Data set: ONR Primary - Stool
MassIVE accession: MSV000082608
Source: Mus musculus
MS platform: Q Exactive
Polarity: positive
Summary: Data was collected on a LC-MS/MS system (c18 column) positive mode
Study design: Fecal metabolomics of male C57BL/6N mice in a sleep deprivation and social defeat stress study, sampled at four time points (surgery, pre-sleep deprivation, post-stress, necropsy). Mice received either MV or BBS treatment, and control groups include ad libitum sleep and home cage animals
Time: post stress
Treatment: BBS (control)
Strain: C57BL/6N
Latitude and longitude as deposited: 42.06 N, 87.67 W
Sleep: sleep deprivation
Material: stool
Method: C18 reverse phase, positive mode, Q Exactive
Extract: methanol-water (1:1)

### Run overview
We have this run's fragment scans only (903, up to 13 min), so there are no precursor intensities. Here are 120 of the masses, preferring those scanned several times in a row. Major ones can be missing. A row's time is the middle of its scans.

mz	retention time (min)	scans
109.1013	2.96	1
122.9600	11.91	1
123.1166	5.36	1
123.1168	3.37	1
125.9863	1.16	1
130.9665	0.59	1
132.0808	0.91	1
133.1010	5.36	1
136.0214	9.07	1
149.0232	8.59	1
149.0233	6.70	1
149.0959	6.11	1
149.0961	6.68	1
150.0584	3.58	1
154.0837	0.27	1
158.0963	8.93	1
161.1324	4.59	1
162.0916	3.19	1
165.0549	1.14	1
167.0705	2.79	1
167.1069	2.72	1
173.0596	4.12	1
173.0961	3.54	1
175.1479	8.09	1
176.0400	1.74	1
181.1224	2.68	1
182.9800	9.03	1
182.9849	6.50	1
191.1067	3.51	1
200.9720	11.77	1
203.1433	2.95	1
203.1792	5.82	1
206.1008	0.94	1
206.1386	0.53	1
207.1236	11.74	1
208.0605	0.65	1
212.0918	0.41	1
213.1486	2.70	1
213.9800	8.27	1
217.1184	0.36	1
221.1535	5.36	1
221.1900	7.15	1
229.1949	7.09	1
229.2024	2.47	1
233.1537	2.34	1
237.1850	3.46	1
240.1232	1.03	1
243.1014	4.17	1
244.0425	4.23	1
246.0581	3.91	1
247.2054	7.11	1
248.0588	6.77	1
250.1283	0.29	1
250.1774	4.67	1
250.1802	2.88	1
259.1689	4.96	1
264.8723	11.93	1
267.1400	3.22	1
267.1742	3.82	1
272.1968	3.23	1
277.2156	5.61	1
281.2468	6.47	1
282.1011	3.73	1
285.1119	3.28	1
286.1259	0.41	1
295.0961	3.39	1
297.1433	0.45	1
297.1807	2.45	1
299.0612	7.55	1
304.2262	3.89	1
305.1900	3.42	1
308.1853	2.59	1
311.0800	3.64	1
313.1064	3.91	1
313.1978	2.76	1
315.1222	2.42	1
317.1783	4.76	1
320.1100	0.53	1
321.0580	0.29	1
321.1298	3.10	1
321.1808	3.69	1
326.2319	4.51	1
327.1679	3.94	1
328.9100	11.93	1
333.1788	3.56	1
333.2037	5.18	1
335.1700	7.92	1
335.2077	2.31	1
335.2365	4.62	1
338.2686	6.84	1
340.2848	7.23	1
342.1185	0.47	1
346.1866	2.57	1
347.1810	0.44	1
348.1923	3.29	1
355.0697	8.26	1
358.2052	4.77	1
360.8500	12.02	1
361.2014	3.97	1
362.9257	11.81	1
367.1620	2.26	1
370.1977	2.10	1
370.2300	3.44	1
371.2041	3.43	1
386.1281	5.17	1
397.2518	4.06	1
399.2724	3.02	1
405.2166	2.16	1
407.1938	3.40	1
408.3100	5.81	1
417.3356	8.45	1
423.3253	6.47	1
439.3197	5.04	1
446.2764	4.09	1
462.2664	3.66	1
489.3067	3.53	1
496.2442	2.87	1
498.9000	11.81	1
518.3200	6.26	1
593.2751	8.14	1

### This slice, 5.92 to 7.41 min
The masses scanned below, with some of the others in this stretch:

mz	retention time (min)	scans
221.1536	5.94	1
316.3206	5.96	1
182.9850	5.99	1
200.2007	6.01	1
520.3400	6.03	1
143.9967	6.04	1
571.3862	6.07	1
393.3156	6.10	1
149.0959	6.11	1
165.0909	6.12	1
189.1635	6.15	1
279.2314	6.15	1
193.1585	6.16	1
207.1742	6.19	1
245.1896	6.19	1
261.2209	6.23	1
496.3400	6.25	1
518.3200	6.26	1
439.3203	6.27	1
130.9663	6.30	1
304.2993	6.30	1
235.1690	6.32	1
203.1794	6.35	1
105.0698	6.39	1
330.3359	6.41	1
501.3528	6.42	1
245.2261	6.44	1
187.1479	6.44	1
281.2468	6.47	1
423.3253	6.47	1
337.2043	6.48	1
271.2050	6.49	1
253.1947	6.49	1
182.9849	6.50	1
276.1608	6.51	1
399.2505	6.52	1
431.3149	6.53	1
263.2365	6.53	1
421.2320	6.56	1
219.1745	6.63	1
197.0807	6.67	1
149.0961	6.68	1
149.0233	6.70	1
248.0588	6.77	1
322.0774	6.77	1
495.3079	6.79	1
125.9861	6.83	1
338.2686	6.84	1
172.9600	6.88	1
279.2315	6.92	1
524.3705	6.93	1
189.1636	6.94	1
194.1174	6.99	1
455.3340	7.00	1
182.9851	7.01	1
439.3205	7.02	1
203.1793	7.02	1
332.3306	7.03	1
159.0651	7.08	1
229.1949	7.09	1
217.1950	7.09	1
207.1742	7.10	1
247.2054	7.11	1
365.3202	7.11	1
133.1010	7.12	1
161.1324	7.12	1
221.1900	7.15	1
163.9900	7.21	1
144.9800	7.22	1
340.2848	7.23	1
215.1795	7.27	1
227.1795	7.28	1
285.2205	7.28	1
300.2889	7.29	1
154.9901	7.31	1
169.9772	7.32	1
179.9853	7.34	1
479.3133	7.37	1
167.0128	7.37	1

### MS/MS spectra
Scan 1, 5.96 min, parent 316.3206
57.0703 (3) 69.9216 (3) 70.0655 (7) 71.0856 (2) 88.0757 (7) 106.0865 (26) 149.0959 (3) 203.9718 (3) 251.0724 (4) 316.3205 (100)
Composition C19H42NO2+; not identified further.

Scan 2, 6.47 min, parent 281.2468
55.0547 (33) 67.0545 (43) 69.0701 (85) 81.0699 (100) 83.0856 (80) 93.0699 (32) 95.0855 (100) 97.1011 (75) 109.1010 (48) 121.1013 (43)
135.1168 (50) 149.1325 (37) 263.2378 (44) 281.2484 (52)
Composition C18H33O2+; not identified further.

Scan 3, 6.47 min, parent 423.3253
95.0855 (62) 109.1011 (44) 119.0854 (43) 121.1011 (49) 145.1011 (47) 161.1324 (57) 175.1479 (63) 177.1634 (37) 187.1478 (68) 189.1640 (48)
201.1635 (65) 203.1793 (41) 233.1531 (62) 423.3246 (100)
Composition C29H43O2+; not identified further.

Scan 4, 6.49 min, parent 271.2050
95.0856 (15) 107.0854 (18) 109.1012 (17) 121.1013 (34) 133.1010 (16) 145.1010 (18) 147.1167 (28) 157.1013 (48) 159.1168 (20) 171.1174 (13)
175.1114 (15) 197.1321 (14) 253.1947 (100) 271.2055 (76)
Composition C19H27O+; not identified further.

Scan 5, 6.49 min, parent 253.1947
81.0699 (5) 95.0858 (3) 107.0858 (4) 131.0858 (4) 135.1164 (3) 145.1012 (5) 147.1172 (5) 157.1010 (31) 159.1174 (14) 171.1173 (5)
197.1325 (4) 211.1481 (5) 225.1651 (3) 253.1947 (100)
Composition C19H25+; not identified further.

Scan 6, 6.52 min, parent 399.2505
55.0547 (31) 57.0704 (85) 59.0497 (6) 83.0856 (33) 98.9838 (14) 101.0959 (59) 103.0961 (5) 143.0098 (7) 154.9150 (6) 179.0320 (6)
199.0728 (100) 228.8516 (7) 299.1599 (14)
Tri(butoxyethyl)phosphate, CCCCOCCOP(=O)(OCCOCCCC)OCCOCCCC; C18H39O7P, [M+H]+. No standard was run.
Chance of each structure for C18H39O7P [M+H]+:
97% Tri(butoxyethyl)phosphate, CCCCOCCOP(=O)(OCCOCCCC)OCCOCCCC
3% something else

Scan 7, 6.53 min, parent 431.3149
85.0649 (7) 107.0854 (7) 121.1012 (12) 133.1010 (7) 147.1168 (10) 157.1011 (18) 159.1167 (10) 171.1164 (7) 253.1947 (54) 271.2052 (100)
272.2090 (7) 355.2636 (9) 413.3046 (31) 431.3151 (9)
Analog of diosgenin (CC1CCC2(OC1)OC1CC3C4CC=C5CC(O)CCC5(C)C4CCC3(C)C1C2C); mass difference +15.9949, +O. So [M+H]+ of C27H42O4. Probably an extra oxygen (hydroxylated or oxidized form); the site is not known. The formula is firmer than the structure.

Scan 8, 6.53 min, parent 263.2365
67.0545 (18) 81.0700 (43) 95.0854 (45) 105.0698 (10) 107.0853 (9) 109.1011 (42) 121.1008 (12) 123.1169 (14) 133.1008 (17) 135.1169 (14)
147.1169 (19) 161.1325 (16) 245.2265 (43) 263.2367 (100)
Composition C18H31O+; not identified further.

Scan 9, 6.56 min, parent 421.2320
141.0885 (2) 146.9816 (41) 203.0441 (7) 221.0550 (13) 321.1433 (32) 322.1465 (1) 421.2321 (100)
Elutes with scan 6, and together they fit one molecule, C18H39O7P, as [M+H]+ there and [M+Na]+ here. The ion is then C18H39NaO7P+.
Chance of each structure for C18H39O7P [M+Na]+:
17% Tri(butoxyethyl)phosphate, CCCCOCCOP(=O)(OCCOCCCC)OCCOCCCC
83% something else

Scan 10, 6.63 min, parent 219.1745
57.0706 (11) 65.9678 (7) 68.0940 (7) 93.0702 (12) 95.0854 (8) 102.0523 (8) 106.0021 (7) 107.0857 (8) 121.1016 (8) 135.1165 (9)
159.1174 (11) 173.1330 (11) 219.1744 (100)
Composition C15H23O+; not identified further.
Chance of each structure for C15H22O [M+H]+:
16% Turmerone, CC(C)=CC(=O)CC(C)C1=CCC(C)=CC1
9% CC1(C)C2CC=C(CC3CCCC3=O)C1C2
7% CC1CCC(=O)C2C=CC3C(C3(C)C)C12C
68% something else

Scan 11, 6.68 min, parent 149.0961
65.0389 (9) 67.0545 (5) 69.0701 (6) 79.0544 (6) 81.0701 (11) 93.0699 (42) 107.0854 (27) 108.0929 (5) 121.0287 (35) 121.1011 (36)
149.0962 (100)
Composition C10H13O+; not identified further.

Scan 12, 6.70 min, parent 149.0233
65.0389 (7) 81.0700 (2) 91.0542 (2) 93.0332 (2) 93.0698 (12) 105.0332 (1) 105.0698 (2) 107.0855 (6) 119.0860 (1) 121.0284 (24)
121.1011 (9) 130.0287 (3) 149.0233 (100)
Composition C8H5O3+; not identified further.

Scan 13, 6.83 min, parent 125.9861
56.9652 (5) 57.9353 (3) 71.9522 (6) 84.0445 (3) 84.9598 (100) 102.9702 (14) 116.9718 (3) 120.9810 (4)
Reads as calcium adduct ion (CaC3H4NO2+).

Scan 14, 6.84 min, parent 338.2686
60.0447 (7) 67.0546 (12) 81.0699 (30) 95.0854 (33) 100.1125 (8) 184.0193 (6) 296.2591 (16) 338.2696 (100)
Composition C20H36NO3+; not identified further.

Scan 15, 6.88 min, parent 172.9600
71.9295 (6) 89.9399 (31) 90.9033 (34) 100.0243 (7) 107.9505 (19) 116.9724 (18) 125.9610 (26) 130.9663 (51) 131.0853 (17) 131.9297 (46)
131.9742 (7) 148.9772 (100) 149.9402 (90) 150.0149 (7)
Likely inorganic or metal-containing ion.

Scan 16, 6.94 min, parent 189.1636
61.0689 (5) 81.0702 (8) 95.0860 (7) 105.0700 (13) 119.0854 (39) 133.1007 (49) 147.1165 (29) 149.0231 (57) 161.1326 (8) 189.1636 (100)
Composition C14H21+; not identified further.
Chance of each structure for C14H22O [M+H-H2O]+:
9% C=C(C)C1CCC2(C)CCC(O)C=C2C1
3% CC1=CC2(C=CC(C)O2)C(C(C)C)CC1
3% 7,7-dimethyl-6-methylidenetricyclo[6.2.1.01,5]undecan-3-ol, C=C1C2CC(O)CC23CCC(C3)C1(C)C
85% something else

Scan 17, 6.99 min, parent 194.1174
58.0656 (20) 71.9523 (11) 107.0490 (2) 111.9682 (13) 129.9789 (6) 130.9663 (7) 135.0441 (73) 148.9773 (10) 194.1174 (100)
[M]+ of C11H16NO2; best candidate, uncertain: (4-carboxyphenyl)methyl-trimethylazanium, C[N+](C)(C)Cc1ccc(C(=O)O)cc1.
Chance of each structure for C11H16NO2 [M]+:
52% (4-carboxyphenyl)methyl-trimethylazanium, C[N+](C)(C)Cc1ccc(C(=O)O)cc1
48% something else

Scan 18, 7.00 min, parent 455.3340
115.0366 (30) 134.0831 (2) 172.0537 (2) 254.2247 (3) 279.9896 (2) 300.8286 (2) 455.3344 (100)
Best ion formula, uncertain: C24H48NaO6+.

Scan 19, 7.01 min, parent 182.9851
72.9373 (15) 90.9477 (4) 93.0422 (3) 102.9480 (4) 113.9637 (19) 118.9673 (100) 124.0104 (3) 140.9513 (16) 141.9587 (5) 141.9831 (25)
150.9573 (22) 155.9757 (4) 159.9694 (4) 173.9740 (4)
Likely inorganic or metal-containing ion.

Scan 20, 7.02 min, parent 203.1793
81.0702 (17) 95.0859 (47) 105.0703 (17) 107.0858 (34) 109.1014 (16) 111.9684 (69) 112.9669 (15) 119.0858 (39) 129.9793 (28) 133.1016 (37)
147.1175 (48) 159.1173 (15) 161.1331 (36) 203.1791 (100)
Composition C15H23+; not identified further.

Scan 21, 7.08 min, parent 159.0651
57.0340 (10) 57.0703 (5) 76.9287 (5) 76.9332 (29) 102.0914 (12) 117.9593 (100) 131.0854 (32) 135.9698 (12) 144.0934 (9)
Likely inorganic or metal-containing ion.

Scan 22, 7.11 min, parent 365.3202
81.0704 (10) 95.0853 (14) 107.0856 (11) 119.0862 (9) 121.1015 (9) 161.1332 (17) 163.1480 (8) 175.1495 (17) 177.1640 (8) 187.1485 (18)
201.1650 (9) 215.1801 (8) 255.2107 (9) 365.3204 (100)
Best ion formula, uncertain: C27H41+.

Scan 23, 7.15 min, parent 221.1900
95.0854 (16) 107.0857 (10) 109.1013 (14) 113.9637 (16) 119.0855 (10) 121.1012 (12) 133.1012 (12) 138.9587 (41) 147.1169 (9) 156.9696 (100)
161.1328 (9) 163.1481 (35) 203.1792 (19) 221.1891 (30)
Likely formula C15H24O ([M+H]+, ion C15H25O+). Much of the strong signal is not assigned to this ion.

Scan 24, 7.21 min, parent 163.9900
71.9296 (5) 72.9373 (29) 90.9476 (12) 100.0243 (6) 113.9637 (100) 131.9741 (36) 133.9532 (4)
Likely inorganic or metal-containing ion.

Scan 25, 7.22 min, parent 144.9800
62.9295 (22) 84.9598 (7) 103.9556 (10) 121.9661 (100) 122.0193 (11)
Likely inorganic or metal-containing ion.

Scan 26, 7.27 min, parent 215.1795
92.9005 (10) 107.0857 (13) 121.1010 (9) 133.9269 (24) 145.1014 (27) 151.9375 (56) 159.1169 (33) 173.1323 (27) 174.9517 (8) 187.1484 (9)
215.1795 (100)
Composition C16H23+; not identified further. A better scan would help confirm this.

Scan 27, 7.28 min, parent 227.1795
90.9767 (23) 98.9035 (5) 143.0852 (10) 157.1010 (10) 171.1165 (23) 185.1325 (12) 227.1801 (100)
Composition C17H23+; not identified further.

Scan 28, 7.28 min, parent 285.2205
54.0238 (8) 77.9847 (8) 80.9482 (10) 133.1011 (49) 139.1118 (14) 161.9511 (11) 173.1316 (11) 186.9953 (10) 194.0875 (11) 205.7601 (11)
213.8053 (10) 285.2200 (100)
Likely formula C20H28O ([M+H]+, ion C20H29O+).

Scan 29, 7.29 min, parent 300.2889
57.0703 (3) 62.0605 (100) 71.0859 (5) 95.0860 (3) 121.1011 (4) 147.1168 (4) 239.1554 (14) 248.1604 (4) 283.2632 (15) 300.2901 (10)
[M+H]+ of NAE 16:0, C18H37NO2 (rule-based lipid annotation).

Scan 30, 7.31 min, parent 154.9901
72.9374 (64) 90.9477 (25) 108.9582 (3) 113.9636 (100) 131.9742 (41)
Likely inorganic or metal-containing ion.

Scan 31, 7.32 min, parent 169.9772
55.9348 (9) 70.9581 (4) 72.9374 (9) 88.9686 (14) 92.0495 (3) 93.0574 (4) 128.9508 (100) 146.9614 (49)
Likely inorganic or metal-containing ion.

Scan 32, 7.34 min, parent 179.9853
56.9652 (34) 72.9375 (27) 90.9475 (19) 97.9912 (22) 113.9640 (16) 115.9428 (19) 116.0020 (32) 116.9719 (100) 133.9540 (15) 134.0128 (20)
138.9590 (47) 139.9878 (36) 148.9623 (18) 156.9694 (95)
Reads as iron adduct ion (FeC5H6N3O+).

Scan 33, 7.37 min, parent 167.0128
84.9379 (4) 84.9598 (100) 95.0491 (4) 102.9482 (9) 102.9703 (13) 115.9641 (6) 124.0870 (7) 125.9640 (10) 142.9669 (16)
Likely inorganic or metal-containing ion.

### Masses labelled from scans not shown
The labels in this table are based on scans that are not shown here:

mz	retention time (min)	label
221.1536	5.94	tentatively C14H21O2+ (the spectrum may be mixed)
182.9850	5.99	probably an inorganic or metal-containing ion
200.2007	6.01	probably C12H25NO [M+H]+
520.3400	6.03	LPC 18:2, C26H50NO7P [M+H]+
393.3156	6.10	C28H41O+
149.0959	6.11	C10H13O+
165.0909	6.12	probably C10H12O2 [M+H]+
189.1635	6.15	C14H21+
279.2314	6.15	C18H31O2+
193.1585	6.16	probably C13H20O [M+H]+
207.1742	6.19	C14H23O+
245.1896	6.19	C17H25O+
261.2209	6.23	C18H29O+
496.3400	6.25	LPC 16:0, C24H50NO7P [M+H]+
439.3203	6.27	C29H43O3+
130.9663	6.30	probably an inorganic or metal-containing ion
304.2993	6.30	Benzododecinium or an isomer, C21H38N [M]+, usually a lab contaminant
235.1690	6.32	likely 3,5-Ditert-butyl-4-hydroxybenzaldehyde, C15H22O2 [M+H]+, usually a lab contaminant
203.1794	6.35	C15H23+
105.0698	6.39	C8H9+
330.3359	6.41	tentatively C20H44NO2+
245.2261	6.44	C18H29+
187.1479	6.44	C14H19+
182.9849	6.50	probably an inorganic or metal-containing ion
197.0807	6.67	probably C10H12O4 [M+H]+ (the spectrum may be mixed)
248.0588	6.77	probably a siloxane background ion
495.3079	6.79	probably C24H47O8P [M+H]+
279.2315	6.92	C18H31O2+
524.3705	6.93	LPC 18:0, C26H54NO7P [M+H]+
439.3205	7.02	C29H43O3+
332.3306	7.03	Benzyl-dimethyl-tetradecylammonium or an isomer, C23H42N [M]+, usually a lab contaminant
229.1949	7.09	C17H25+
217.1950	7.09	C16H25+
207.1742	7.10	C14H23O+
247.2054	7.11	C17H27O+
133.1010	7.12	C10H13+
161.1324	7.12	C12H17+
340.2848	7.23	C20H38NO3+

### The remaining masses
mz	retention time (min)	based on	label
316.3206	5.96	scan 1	C19H42NO2+
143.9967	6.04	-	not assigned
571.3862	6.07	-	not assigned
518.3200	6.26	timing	probably [M+Na]+ of the molecule that gives 496.3400 (LPC 16:0)
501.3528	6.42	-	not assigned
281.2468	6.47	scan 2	C18H33O2+
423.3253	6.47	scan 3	C29H43O2+
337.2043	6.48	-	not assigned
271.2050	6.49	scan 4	C19H27O+
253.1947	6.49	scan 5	C19H25+
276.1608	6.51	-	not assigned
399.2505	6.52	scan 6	Tri(butoxyethyl)phosphate, C18H39O7P [M+H]+, usually a lab contaminant
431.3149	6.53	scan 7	probably C27H42O4 [M+H]+
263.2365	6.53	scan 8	C18H31O+
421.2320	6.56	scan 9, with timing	probably [M+Na]+ of the molecule that gives 399.2505 (Tri(butoxyethyl)phosphate), usually a lab contaminant
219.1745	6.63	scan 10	C15H23O+
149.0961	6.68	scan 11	C10H13O+
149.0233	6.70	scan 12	C8H5O3+
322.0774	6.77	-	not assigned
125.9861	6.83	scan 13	probably a calcium adduct ion
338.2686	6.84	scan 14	C20H36NO3+
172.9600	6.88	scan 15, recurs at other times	probably an inorganic or metal-containing ion (perhaps background, or a peak's tail)
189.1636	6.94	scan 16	C14H21+
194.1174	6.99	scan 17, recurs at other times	tentatively (4-carboxyphenyl)methyl-trimethylazanium, C11H16NO2 [M]+, usually a lab contaminant (perhaps background, or a peak's tail)
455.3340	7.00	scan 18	tentatively C24H48NaO6+
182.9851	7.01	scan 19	probably an inorganic or metal-containing ion
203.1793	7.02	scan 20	C15H23+
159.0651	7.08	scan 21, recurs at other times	probably an inorganic or metal-containing ion (perhaps background, or a peak's tail)
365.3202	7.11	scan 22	tentatively C27H41+
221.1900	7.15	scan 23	probably C15H24O [M+H]+ (the spectrum may be mixed)
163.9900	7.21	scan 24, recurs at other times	probably an inorganic or metal-containing ion (perhaps background, or a peak's tail)
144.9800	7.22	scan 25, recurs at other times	probably an inorganic or metal-containing ion (perhaps background, or a peak's tail)
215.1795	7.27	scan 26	probably C16H23+
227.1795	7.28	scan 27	C17H23+
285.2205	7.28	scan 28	probably C20H28O [M+H]+
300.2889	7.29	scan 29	NAE 16:0, C18H37NO2 [M+H]+
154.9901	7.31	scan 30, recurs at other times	probably an inorganic or metal-containing ion (perhaps background, or a peak's tail)
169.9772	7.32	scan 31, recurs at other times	probably an inorganic or metal-containing ion (perhaps background, or a peak's tail)
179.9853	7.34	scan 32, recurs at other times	probably an iron adduct ion (perhaps background, or a peak's tail)
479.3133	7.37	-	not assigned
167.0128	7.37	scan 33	probably an inorganic or metal-containing ion

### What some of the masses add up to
- At 6.25 min, 2 masses probably come from one molecule, LPC 16:0 (C24H50NO7P): 496.3400 [M+H]+ and 518.3200 [M+Na]+.
- At 6.52 min, 2 masses probably come from one molecule, Tri(butoxyethyl)phosphate (C18H39O7P), usually a lab contaminant: 399.2505 [M+H]+ and 421.2320 [M+Na]+.